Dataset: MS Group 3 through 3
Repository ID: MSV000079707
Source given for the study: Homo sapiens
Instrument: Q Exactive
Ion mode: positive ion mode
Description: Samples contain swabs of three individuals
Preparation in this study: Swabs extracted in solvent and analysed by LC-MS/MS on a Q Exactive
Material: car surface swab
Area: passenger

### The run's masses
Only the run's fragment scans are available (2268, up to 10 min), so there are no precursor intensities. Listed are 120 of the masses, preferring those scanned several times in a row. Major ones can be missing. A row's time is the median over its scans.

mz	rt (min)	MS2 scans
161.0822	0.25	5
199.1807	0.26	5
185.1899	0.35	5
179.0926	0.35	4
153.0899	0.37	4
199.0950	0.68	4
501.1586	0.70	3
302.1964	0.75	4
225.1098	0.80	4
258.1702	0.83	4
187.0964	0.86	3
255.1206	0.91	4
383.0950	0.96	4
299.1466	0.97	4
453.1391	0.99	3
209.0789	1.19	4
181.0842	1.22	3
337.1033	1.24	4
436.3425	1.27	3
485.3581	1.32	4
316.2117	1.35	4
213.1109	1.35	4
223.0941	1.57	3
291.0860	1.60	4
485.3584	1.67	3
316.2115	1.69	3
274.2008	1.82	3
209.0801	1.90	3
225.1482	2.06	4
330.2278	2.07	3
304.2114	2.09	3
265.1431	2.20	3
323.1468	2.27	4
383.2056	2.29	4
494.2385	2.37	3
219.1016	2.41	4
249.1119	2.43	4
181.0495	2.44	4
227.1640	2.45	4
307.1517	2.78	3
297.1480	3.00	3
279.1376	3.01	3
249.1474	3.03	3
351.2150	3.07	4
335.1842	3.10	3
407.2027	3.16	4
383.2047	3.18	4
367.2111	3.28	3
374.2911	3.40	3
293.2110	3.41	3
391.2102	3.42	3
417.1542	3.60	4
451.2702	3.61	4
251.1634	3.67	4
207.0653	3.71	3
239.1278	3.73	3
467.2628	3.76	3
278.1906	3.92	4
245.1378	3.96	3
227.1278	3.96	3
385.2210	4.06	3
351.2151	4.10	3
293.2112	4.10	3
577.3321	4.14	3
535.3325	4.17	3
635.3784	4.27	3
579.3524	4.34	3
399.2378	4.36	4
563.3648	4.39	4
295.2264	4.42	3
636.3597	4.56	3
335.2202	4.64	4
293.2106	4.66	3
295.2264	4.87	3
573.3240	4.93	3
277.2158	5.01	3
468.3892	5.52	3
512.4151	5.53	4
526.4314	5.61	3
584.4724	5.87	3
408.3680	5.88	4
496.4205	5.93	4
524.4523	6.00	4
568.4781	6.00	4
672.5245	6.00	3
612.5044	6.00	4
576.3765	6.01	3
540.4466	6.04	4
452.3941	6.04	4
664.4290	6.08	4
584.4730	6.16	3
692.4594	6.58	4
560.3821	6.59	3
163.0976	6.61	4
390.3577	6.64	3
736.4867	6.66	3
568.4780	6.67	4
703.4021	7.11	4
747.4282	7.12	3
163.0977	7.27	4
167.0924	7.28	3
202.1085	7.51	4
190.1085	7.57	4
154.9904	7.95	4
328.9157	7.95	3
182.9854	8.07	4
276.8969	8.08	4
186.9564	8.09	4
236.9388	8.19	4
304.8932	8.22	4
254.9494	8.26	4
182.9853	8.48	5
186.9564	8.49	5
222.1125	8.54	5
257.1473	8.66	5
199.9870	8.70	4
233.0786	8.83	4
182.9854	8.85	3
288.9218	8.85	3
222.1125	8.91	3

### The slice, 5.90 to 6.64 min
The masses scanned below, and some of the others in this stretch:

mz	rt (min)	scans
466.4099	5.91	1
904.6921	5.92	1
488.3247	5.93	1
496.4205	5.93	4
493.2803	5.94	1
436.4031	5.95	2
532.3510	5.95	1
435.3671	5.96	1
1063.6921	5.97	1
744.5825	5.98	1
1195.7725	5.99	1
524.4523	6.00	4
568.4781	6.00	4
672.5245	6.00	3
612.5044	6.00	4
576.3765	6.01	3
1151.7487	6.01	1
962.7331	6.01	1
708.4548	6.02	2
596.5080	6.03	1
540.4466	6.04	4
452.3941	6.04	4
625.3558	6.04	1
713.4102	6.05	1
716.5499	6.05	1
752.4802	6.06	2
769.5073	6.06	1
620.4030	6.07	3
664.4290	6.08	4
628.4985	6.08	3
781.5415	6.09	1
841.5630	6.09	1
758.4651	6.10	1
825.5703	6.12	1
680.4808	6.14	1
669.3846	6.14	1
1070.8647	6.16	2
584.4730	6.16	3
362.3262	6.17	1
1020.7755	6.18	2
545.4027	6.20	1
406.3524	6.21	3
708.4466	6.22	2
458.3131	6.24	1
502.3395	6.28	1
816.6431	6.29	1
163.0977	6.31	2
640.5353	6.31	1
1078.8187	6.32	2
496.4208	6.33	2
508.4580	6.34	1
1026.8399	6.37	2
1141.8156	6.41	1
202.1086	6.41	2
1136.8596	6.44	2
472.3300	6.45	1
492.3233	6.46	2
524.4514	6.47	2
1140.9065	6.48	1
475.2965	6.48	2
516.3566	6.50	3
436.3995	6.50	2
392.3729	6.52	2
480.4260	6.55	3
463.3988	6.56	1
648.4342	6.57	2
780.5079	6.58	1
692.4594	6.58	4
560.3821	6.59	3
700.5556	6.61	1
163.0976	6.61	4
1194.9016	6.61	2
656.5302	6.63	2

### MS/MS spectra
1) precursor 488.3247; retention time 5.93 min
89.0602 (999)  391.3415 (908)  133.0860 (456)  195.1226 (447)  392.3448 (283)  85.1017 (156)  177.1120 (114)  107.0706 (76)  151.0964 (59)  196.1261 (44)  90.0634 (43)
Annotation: [M+NH4]+ of C22H46O8S; probably CCCCCCCCCCCCCCOCCOCCOCCOCCOS(=O)(=O)O or a near isomer. (p = 0.74).
Annotated peaks: 85.1017 C6H13+ | 89.0602 C4H9O2+ | 107.0706 C4H11O3+ | 133.0860 C6H13O3+ | 151.0964 C6H15O4+ | 177.1120 C8H17O4+ | 195.1226 C8H19O5+ | 391.3415 C22H47O5+ (H3NO3S lost)

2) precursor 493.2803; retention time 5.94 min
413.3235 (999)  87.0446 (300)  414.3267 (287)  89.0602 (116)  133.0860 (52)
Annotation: Elutes with scan 1, and the two masses fit one molecule, C22H46O8S, as [M+NH4]+ there and [M+Na]+ here. [M+Na]+ of C22H46O8S; probably CCCCCCCCCCCCCCOCCOCCOCCOCCOS(=O)(=O)O or a near isomer. (p = 0.73).
Annotated peaks: 87.0446 C4H7O2+ | 89.0602 C4H9O2+ | 133.0860 C6H13O3+ | 413.3235 C22H46NaO5+ (SO3 lost)

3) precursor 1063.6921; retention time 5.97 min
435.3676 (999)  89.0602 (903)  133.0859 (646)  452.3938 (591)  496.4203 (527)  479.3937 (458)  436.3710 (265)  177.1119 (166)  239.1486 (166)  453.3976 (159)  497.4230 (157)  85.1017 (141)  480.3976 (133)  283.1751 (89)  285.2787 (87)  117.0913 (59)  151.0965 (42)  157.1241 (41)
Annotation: Fragments with one fitting formula: 117.0913 C6H13O2+, 89.0602 C4H9O2+, 85.1017 C6H13+. No formula scored well. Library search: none.

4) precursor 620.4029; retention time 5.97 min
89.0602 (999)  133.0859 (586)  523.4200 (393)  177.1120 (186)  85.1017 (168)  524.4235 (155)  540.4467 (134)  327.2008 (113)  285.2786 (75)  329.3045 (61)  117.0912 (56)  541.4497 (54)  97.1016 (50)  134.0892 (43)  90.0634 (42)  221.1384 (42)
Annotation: [M+NH4]+ of C28H58O11S; probably CCCCCCCCCCCCCCOCCOCCOCCOCCOCCOCCOCCOS(=O)(=O)O or a near isomer. (p = 0.71).
Annotated peaks: 85.1017 C6H13+ | 89.0602 C4H9O2+ | 97.1016 C7H13+ | 117.0912 C6H13O2+ | 133.0859 C6H13O3+ | 177.1120 C8H17O4+ | 221.1384 C10H21O5+ | 285.2786 C18H37O2+ | 329.3045 C20H41O3+ | 523.4200 C28H59O8+ (H3NO3S lost)

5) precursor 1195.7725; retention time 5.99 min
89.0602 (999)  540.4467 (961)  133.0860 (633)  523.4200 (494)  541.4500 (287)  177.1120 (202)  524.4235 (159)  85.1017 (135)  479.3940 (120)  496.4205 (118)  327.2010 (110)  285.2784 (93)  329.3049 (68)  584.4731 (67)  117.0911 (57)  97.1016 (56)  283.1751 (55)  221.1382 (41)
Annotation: Fragments with one fitting formula: 97.1016 C7H13+, 89.0602 C4H9O2+, 85.1017 C6H13+. No formula scored well. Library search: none.

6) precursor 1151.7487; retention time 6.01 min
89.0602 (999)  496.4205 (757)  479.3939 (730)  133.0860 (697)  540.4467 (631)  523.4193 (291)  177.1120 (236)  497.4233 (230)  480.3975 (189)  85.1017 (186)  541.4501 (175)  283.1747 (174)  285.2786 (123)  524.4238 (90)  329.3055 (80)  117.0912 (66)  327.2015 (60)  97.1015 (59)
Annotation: Fragments with one fitting formula: 97.1015 C7H13+, 89.0602 C4H9O2+, 85.1017 C6H13+. No formula scored well. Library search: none.

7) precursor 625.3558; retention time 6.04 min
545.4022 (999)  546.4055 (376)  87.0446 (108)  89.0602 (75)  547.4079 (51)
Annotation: [M+Na]+ of C28H58O11S; a weak lead is CCCCCCCCCCCCCCOCCOCCOCCOCCOCCOCCOCCOS(=O)(=O)O or something close to it. (p = 0.67).
Annotated peaks: 87.0446 C4H7O2+ | 89.0602 C4H9O2+ | 545.4022 C28H58NaO8+ (SO3 lost)

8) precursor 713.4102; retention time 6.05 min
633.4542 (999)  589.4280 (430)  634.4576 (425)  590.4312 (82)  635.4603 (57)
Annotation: [M+Na]+ of C32H66O13S; a weak lead is CCCCCCCCCCCCCCOCCOCCOCCOCCOCCOCCOCCOCCOCCOS(=O)(=O)O or something close to it. (p = 0.68).
Annotated peaks: 589.4280 C30H62NaO9+ (C2H4O4S lost) | 633.4542 C32H66NaO10+ (SO3 lost)

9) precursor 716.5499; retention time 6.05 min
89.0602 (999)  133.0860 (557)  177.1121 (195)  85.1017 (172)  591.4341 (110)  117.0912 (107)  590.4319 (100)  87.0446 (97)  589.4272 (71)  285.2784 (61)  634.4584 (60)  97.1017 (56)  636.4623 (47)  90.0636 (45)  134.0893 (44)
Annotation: [M+NH4]+ of C36H74O12; a weak lead is CCCCCCCCCCCCCCOCCOCCOCCOCCOCCOCCOCCOCCOCCOCCOCCO or something close to it. (p = 0.68). Likely class: Organooxygen compounds.
Annotated peaks: 85.1017 C6H13+ | 87.0446 C4H7O2+ | 89.0602 C4H9O2+ | 97.1017 C7H13+ | 117.0912 C6H13O2+ | 133.0860 C6H13O3+ | 177.1121 C8H17O4+ | 285.2784 C18H37O2+

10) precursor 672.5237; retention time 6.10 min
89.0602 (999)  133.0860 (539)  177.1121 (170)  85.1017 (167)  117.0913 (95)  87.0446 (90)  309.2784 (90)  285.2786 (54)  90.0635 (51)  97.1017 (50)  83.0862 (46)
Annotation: Likely formula C34H70O11 ([M+NH4]+, ion C34H74NO11+). (p = 0.88).
Annotated peaks: 83.0862 C6H11+ | 85.1017 C6H13+ | 87.0446 C4H7O2+ | 89.0602 C4H9O2+ | 97.1017 C7H13+ | 117.0913 C6H13O2+ | 133.0860 C6H13O3+ | 177.1121 C8H17O4+ | 285.2786 C18H37O2+ | 309.2784 C20H37O2+
Candidates for C34H70O11 [M+NH4]+, with the chance of each: CCCCCCCCCCCCCCOCCOCCOCCOCCOCCOCCOCCOCCOCCOCCO (28%) | CCCCCCCCCCCCC(C)OCCOCCOCCOCCOCCOCCOCCOCCOCCOCCO (in silico) (5%) | other (67%)

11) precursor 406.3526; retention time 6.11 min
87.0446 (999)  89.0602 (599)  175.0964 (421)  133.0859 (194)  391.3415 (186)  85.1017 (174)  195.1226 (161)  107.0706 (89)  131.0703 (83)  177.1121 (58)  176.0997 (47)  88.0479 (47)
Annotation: Best formula C22H44O5 as [M+NH4]+; not identified further.
Annotated peaks: 85.1017 C6H13+ | 87.0446 C4H7O2+ | 107.0706 C4H11O3+ | 131.0703 C6H11O3+ | 175.0964 C8H15O4+ | 195.1226 C8H19O5+

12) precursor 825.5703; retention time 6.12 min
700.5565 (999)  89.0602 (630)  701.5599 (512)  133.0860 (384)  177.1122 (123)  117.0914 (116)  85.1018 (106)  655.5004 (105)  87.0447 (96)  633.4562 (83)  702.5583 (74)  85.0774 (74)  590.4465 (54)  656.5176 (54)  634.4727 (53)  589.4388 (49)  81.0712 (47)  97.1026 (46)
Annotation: Fragments with one fitting formula: 117.0914 C6H13O2+, 89.0602 C4H9O2+, 87.0447 C4H7O2+, 85.1018 C6H13+. No formula scored well. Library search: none.

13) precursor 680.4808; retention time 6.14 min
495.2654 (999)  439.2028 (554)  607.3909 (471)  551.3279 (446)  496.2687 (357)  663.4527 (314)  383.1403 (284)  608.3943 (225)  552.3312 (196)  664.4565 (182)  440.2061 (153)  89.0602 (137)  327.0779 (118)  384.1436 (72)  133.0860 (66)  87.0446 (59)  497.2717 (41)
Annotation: Likely Tris(2,4-di-tert-butylphenyl)phosphate, CC(C)(C)c1ccc(OP(=O)(Oc2ccc(C(C)(C)C)cc2C(C)(C)C)Oc2ccc(C(C)(C)C)cc2C(C)(C)C)c(C(C)(C)C)c1 (C42H63O4P, [M+NH4]+). (p = 0.84). Likely class: Organic phosphoric acids and derivatives.
Annotated peaks: 327.0779 C18H16O4P+ | 383.1403 C22H24O4P+ | 439.2028 C26H32O4P+ | 495.2654 C30H40O4P+ (C12H27N lost) | 551.3279 C34H48O4P+ (C8H19N lost) | 607.3909 C38H56O4P+ (C4H11N lost) | 663.4527 C42H64O4P+ (NH3 lost)
Candidates for C42H63O4P [M+NH4]+, with the chance of each: Tris(2,4-di-tert-butylphenyl)phosphate, CC(C)(C)c1ccc(OP(=O)(Oc2ccc(C(C)(C)C)cc2C(C)(C)C)Oc2ccc(C(C)(C)C)cc2C(C)(C)C)c(C(C)(C)C)c1 (84%) | other (16%)

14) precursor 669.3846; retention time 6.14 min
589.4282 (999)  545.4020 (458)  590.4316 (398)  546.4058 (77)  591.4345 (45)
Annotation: [M+Na]+ of C30H62O12S; a weak lead is CCCCCCCCCCCCCCOCCOCCOCCOCCOCCOCCOCCOCCOS(=O)(=O)O or something close to it. (p = 0.62).
Annotated peaks: 545.4020 C28H58NaO8+ (C2H4O4S lost) | 589.4282 C30H62NaO9+ (SO3 lost)

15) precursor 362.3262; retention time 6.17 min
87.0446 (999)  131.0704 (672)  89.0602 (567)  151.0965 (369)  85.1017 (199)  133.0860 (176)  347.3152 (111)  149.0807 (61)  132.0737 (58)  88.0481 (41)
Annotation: Likely formula C20H40O4 ([M+NH4]+, ion C20H44NO4+). (p = 0.80).
Annotated peaks: 85.1017 C6H13+ | 87.0446 C4H7O2+ | 131.0704 C6H11O3+ | 149.0807 C6H13O4+ | 151.0965 C6H15O4+
Candidates for C20H40O4 [M+NH4]+, with the chance of each: CCCCCCCCCCCCCCOCCOCCOC(C)=O (in silico) (12%) | other (88%)

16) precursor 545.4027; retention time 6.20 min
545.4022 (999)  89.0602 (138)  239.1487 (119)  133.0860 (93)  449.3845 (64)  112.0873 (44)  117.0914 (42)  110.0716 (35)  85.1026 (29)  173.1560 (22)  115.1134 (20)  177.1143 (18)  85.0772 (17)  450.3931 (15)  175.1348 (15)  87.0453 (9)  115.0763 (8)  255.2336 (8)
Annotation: Likely formula C28H58O8 ([M+Na]+, ion C28H58NaO8+). (p = 0.92). Likely class: Organooxygen compounds. This ion alone may not settle the call.
Annotated peaks: 115.0763 C6H11O2+ | 117.0914 C6H13O2+ | 239.1487 C10H23O6+ | 255.2336 C16H31O2+ | 449.3845 C25H53O6+ (C3H5NaO2 lost) | 545.4022 C28H58NaO8+ precursor

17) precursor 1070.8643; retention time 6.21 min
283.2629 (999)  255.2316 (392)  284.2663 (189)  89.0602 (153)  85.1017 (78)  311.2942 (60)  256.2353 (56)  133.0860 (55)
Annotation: Fragments with one fitting formula: 89.0602 C4H9O2+, 85.1017 C6H13+. No formula scored well. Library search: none.

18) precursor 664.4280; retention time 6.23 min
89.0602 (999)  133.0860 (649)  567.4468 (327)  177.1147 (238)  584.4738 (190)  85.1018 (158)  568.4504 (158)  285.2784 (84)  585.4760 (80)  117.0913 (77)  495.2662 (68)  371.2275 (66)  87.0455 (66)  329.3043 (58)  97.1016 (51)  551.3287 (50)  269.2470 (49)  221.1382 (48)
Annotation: Appears at about the same time as scan 14, and together they fit one molecule, C30H62O12S, as [M+Na]+ there and [M+NH4]+ here. So this ion is probably C30H66NO12S+.
Annotated peaks: 85.1018 C6H13+ | 89.0602 C4H9O2+ | 97.1016 C7H13+ | 117.0913 C6H13O2+ | 133.0860 C6H13O3+ | 177.1147 C11H15NO+• | 221.1382 C10H21O5+ | 269.2470 C17H33O2+ | 285.2784 C18H37O2+ | 329.3043 C20H41O3+ | 371.2275 C16H35O9+ | 551.3287 C27H51O9S+ | 567.4468 C30H63O9+ (H3NO3S lost)

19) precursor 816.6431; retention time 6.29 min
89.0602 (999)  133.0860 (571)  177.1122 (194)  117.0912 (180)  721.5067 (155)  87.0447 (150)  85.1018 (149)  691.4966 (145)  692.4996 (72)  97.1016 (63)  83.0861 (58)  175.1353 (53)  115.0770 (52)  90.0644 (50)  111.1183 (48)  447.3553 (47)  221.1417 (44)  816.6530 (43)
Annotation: Likely formula C42H86O13 ([M+NH4]+, ion C42H90NO13+). (p = 0.94).
Annotated peaks: 83.0861 C6H11+ | 85.1018 C6H13+ | 87.0447 C4H7O2+ | 89.0602 C4H9O2+ | 97.1016 C7H13+ | 117.0912 C6H13O2+ | 133.0860 C6H13O3+ | 177.1122 C8H17O4+

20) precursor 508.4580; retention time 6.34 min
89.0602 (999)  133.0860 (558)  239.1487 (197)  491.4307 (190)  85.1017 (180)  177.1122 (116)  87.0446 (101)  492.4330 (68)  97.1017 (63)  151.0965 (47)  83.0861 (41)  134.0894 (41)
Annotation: [M+NH4]+ of C28H58O6; a weak lead is 2-[2-[2-[2-(2-octadecoxyethoxy)ethoxy]ethoxy]ethoxy]ethanol, CCCCCCCCCCCCCCCCCCOCCOCCOCCOCCOCCO or something close to it. (p = 0.59).
Annotated peaks: 83.0861 C6H11+ | 85.1017 C6H13+ | 87.0446 C4H7O2+ | 97.1017 C7H13+ | 151.0965 C6H15O4+ | 239.1487 C10H23O6+ | 491.4307 C28H59O6+ (NH3 lost)

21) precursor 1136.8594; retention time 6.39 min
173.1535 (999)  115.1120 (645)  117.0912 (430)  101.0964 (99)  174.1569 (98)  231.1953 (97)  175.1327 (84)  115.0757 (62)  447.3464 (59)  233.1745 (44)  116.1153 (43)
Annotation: Fragments with one fitting formula: 115.1120 C7H15O+, 115.0757 C6H11O2+, 101.0964 C6H13O+. No formula scored well. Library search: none.

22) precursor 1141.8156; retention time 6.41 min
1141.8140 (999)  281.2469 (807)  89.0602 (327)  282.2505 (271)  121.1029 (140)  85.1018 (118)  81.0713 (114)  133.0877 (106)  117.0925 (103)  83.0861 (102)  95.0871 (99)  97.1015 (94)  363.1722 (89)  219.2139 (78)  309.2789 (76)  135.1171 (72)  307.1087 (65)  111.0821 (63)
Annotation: Fragments with one fitting formula: 135.1171 C10H15+, 97.1015 C7H13+, 89.0602 C4H9O2+, 85.1018 C6H13+, 83.0861 C6H11+. No formula scored well. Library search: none.

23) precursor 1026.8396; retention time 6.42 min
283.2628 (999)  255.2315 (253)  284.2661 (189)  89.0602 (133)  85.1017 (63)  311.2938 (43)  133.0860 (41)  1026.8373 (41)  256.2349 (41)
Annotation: Fragments with one fitting formula: 89.0602 C4H9O2+, 85.1017 C6H13+. No formula scored well. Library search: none.

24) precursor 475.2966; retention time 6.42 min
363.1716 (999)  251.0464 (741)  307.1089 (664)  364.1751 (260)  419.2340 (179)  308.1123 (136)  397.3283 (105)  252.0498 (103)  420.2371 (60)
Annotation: Likely formula C28H43O4P ([M+H]+, ion C28H44O4P+). (p = 0.90).
Annotated peaks: 251.0464 C12H12O4P+ | 307.1089 C16H20O4P+ (C12H24 lost) | 363.1716 C20H28O4P+ (C8H16 lost) | 419.2340 C24H36O4P+ (C4H8 lost)

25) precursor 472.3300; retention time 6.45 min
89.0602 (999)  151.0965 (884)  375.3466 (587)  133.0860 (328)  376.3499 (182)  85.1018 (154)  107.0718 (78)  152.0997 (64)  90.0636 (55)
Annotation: [M+NH4]+ of C22H46O7S; a weak lead is 2-[2-(2-hexadecoxyethoxy)ethoxy]ethyl hydrogen sulfate, CCCCCCCCCCCCCCCCOCCOCCOCCOS(=O)(=O)O or something close to it. (p = 0.65).
Annotated peaks: 85.1018 C6H13+ | 89.0602 C4H9O2+ | 133.0860 C6H13O3+ | 151.0965 C6H15O4+ | 375.3466 C22H47O4+ (H3NO3S lost)

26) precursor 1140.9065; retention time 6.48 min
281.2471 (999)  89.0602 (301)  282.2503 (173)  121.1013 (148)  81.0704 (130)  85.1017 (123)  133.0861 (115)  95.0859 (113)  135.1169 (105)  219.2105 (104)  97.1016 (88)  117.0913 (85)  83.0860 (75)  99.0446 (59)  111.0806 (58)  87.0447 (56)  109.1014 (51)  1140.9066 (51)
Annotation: Fragments with one fitting formula: 135.1169 C10H15+, 121.1013 C9H13+, 117.0913 C6H13O2+, 109.1014 C8H13+, 99.0446 C5H7O2+, 97.1016 C7H13+, 95.0859 C7H11+, 89.0602 C4H9O2+, 87.0447 C4H7O2+, 85.1017 C6H13+, 83.0860 C6H11+, 81.0704 C6H9+. No formula scored well. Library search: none.

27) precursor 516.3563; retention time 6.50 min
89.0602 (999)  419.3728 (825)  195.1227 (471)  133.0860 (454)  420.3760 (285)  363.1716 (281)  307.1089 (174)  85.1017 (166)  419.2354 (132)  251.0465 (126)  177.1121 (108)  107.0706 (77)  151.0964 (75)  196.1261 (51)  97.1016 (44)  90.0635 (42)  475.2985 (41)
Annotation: [M+NH4]+ of C24H50O8S; a weak lead is CCCCCCCCCCCCCCCCOCCOCCOCCOCCOS(=O)(=O)O or something close to it. (p = 0.61).
Annotated peaks: 85.1017 C6H13+ | 89.0602 C4H9O2+ | 97.1016 C7H13+ | 107.0706 C4H11O3+ | 133.0860 C6H13O3+ | 151.0964 C6H15O4+ | 177.1121 C8H17O4+ | 195.1227 C8H19O5+ | 419.3728 C24H51O5+ (H3NO3S lost)

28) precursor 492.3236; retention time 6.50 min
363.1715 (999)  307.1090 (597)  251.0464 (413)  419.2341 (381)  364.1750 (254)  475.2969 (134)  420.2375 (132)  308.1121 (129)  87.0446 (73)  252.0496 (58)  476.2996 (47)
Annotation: Appears at about the same time as scan 24, and the two masses fit one molecule, C28H43O4P, as [M+H]+ there and [M+NH4]+ here. Tentatively bis(2,4-ditert-butylphenyl) hydrogen phosphate, CC(C)(C)c1ccc(OP(=O)(O)Oc2ccc(C(C)(C)C)cc2C(C)(C)C)c(C(C)(C)C)c1 (C28H43O4P, [M+NH4]+). (p = 0.63).
Annotated peaks: 251.0464 C12H12O4P+ | 307.1090 C16H20O4P+ (C12H27N lost) | 363.1715 C20H28O4P+ (C8H19N lost) | 419.2341 C24H36O4P+ (C4H11N lost) | 475.2969 C28H44O4P+ (NH3 lost)
Candidates for C28H43O4P [M+NH4]+, with the chance of each: bis(2,4-ditert-butylphenyl) hydrogen phosphate, CC(C)(C)c1ccc(OP(=O)(O)Oc2ccc(C(C)(C)C)cc2C(C)(C)C)c(C(C)(C)C)c1 (63%) | bis(2,6-ditert-butylphenyl) hydrogen phosphate, CC(C)(C)c1cccc(C(C)(C)C)c1OP(=O)(O)Oc1c(C(C)(C)C)cccc1C(C)(C)C (4%) | bis(3,5-ditert-butylphenyl) hydrogen phosphate, CC(C)(C)c1cc(OP(=O)(O)Oc2cc(C(C)(C)C)cc(C(C)(C)C)c2)cc(C(C)(C)C)c1 (3%) | other (30%)

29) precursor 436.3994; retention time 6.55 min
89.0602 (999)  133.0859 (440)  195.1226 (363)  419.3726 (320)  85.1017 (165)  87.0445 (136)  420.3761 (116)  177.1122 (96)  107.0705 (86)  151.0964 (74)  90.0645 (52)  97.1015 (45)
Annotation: [M+NH4]+ of C24H50O5; a weak lead is 2-[2-[2-(2-hexadecoxyethoxy)ethoxy]ethoxy]ethanol, CCCCCCCCCCCCCCCCOCCOCCOCCOCCO or something close to it. (p = 0.61).
Annotated peaks: 85.1017 C6H13+ | 87.0445 C4H7O2+ | 97.1015 C7H13+ | 107.0705 C4H11O3+ | 151.0964 C6H15O4+ | 195.1226 C8H19O5+ | 419.3726 C24H51O5+ (NH3 lost)

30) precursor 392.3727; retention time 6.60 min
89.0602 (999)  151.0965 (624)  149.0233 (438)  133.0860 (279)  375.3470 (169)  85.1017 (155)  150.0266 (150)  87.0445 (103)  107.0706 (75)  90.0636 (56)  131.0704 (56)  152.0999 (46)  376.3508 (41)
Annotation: [M+NH4]+ of C22H46O4; a weak lead is 2-[2-(2-hexadecoxyethoxy)ethoxy]ethanol, CCCCCCCCCCCCCCCCOCCOCCOCCO or something close to it. (p = 0.69).
Annotated peaks: 85.1017 C6H13+ | 87.0445 C4H7O2+ | 107.0706 C4H11O3+ | 131.0704 C6H11O3+ | 151.0965 C6H15O4+ | 375.3470 C22H47O4+ (NH3 lost)

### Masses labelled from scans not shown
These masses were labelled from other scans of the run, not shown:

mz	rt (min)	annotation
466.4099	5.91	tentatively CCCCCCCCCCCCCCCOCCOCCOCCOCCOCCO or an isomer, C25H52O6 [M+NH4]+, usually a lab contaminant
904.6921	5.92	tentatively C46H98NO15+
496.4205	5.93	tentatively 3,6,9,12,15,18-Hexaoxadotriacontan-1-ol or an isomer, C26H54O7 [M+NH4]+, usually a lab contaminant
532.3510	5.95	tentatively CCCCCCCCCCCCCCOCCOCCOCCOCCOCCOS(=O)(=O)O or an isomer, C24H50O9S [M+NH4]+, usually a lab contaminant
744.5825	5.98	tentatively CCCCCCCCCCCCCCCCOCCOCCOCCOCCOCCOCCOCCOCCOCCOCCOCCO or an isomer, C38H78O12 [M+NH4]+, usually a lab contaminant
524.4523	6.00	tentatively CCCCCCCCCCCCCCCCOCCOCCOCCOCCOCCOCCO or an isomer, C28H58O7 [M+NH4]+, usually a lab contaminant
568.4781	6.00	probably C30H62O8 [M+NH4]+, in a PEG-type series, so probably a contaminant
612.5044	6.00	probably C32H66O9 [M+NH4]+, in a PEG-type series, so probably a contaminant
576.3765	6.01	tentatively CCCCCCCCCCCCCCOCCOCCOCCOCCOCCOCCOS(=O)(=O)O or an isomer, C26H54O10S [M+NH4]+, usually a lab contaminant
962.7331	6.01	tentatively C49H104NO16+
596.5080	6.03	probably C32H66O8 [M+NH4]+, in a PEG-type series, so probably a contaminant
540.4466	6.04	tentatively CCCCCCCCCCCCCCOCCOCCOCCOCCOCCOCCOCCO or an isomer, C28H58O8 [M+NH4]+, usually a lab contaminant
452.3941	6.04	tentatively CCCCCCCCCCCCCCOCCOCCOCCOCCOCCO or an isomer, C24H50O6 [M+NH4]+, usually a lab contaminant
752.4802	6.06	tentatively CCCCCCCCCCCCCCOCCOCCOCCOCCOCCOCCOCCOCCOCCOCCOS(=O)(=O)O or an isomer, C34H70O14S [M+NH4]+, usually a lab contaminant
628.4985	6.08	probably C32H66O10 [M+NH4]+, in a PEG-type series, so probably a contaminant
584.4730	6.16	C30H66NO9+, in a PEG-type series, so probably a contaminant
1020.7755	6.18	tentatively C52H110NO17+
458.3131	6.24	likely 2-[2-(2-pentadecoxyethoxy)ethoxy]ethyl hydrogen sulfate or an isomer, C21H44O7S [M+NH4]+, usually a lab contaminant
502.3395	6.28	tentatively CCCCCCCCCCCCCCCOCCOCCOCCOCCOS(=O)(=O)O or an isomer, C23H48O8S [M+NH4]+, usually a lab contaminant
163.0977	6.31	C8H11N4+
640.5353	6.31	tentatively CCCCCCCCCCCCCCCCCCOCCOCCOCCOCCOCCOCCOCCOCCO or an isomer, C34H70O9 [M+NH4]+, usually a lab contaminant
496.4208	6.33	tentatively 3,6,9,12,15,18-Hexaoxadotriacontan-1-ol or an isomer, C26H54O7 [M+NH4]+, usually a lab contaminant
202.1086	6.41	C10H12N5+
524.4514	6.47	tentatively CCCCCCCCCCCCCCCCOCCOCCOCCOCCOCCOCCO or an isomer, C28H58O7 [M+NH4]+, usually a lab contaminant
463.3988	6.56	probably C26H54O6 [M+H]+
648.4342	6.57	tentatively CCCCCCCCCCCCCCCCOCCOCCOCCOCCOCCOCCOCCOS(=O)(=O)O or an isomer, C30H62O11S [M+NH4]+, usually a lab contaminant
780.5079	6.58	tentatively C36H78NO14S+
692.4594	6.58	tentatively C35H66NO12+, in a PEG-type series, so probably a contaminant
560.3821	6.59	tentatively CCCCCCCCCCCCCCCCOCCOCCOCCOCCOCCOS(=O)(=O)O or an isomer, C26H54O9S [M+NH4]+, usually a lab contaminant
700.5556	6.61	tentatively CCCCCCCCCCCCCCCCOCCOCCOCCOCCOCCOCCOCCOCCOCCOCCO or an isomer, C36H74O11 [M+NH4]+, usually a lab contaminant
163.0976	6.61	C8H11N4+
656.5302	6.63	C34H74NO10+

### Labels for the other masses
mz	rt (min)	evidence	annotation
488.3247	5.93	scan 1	likely CCCCCCCCCCCCCCOCCOCCOCCOCCOS(=O)(=O)O or an isomer, C22H46O8S [M+NH4]+, usually a lab contaminant
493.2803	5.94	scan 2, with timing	probably [M+Na]+ of the molecule that gives 488.3247 (likely CCCCCCCCCCCCCCOCCOCCOCCOCCOS(=O)(=O)O or an isomer), usually a lab contaminant
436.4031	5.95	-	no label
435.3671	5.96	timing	probably [M+H]+ of the molecule that gives 452.3941 (tentatively CCCCCCCCCCCCCCOCCOCCOCCOCCOCCO or an isomer), usually a lab contaminant
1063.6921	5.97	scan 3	no label
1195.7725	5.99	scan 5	no label
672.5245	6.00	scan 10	probably C34H70O11 [M+NH4]+, in a PEG-type series, so probably a contaminant
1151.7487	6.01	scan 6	no label
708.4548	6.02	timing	probably [M+NH4]+ of the molecule that gives 713.4102 (C32H66O13S), usually a lab contaminant
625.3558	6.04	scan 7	tentatively CCCCCCCCCCCCCCOCCOCCOCCOCCOCCOCCOCCOS(=O)(=O)O or an isomer, C28H58O11S [M+Na]+, usually a lab contaminant
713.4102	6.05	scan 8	tentatively CCCCCCCCCCCCCCOCCOCCOCCOCCOCCOCCOCCOCCOCCOS(=O)(=O)O or an isomer, C32H66O13S [M+Na]+, usually a lab contaminant
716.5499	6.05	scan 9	tentatively CCCCCCCCCCCCCCOCCOCCOCCOCCOCCOCCOCCOCCOCCOCCOCCO or an isomer, C36H74O12 [M+NH4]+, usually a lab contaminant
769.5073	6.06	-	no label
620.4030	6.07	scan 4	likely CCCCCCCCCCCCCCOCCOCCOCCOCCOCCOCCOCCOS(=O)(=O)O or an isomer, C28H58O11S [M+NH4]+, usually a lab contaminant
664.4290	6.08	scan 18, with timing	probably [M+NH4]+ of the molecule that gives 669.3846 (C30H62O12S), usually a lab contaminant
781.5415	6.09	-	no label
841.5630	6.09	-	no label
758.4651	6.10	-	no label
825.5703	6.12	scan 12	no label
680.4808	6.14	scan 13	likely Tris(2,4-di-tert-butylphenyl)phosphate, C42H63O4P [M+NH4]+, usually a lab contaminant
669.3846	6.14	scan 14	tentatively CCCCCCCCCCCCCCOCCOCCOCCOCCOCCOCCOCCOCCOS(=O)(=O)O or an isomer, C30H62O12S [M+Na]+, usually a lab contaminant
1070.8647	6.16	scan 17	no label
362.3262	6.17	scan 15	probably C20H40O4 [M+NH4]+
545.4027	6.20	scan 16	probably C28H58O8 [M+Na]+
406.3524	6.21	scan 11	probably C22H44O5 [M+NH4]+
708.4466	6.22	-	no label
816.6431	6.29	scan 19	probably C42H86O13 [M+NH4]+
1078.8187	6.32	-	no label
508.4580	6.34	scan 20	tentatively 2-[2-[2-[2-(2-octadecoxyethoxy)ethoxy]ethoxy]ethoxy]ethanol or an isomer, C28H58O6 [M+NH4]+, usually a lab contaminant
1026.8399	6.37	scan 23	no label
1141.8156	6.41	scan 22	no label
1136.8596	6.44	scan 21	no label
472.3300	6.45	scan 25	tentatively 2-[2-(2-hexadecoxyethoxy)ethoxy]ethyl hydrogen sulfate or an isomer, C22H46O7S [M+NH4]+, usually a lab contaminant
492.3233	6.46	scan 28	tentatively bis(2,4-ditert-butylphenyl) hydrogen phosphate, C28H43O4P [M+NH4]+, usually a lab contaminant
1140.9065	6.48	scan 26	no label
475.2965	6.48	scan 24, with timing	probably [M+H]+ of the molecule that gives 492.3233 (C28H43O4P), usually a lab contaminant
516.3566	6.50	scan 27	tentatively CCCCCCCCCCCCCCCCOCCOCCOCCOCCOS(=O)(=O)O or an isomer, C24H50O8S [M+NH4]+, usually a lab contaminant
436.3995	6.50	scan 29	tentatively 2-[2-[2-(2-hexadecoxyethoxy)ethoxy]ethoxy]ethanol or an isomer, C24H50O5 [M+NH4]+, usually a lab contaminant
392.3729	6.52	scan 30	tentatively 2-[2-(2-hexadecoxyethoxy)ethoxy]ethanol or an isomer, C22H46O4 [M+NH4]+, usually a lab contaminant
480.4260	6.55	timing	probably [M+NH4]+ of the molecule that gives 463.3988 (C26H54O6)
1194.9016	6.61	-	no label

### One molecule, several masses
- At 5.93 min, 2 masses probably come from one molecule, likely CCCCCCCCCCCCCCOCCOCCOCCOCCOS(=O)(=O)O or an isomer (C22H46O8S), usually a lab contaminant: 488.3247 [M+NH4]+ and 493.2803 [M+Na]+.
- At 6.04 min, 2 masses probably come from one molecule, tentatively CCCCCCCCCCCCCCOCCOCCOCCOCCOCCO or an isomer (C24H50O6), usually a lab contaminant: 452.3941 [M+NH4]+ and 435.3671 [M+H]+.
- At 6.05 min, 2 masses probably come from one molecule, tentatively CCCCCCCCCCCCCCOCCOCCOCCOCCOCCOCCOCCOCCOCCOS(=O)(=O)O or an isomer (C32H66O13S), usually a lab contaminant: 713.4102 [M+Na]+ and 708.4548 [M+NH4]+.
- At 6.14 min, 2 masses probably come from one molecule, tentatively CCCCCCCCCCCCCCOCCOCCOCCOCCOCCOCCOCCOCCOS(=O)(=O)O or an isomer (C30H62O12S), usually a lab contaminant: 669.3846 [M+Na]+ and 664.4290 [M+NH4]+.
- At 6.46 min, 2 masses probably come from one molecule, tentatively bis(2,4-ditert-butylphenyl) hydrogen phosphate (C28H43O4P), usually a lab contaminant: 492.3233 [M+NH4]+ and 475.2965 [M+H]+.
- At 6.56 min, 2 masses probably come from one molecule, C26H54O6: 463.3988 [M+H]+ and 480.4260 [M+NH4]+.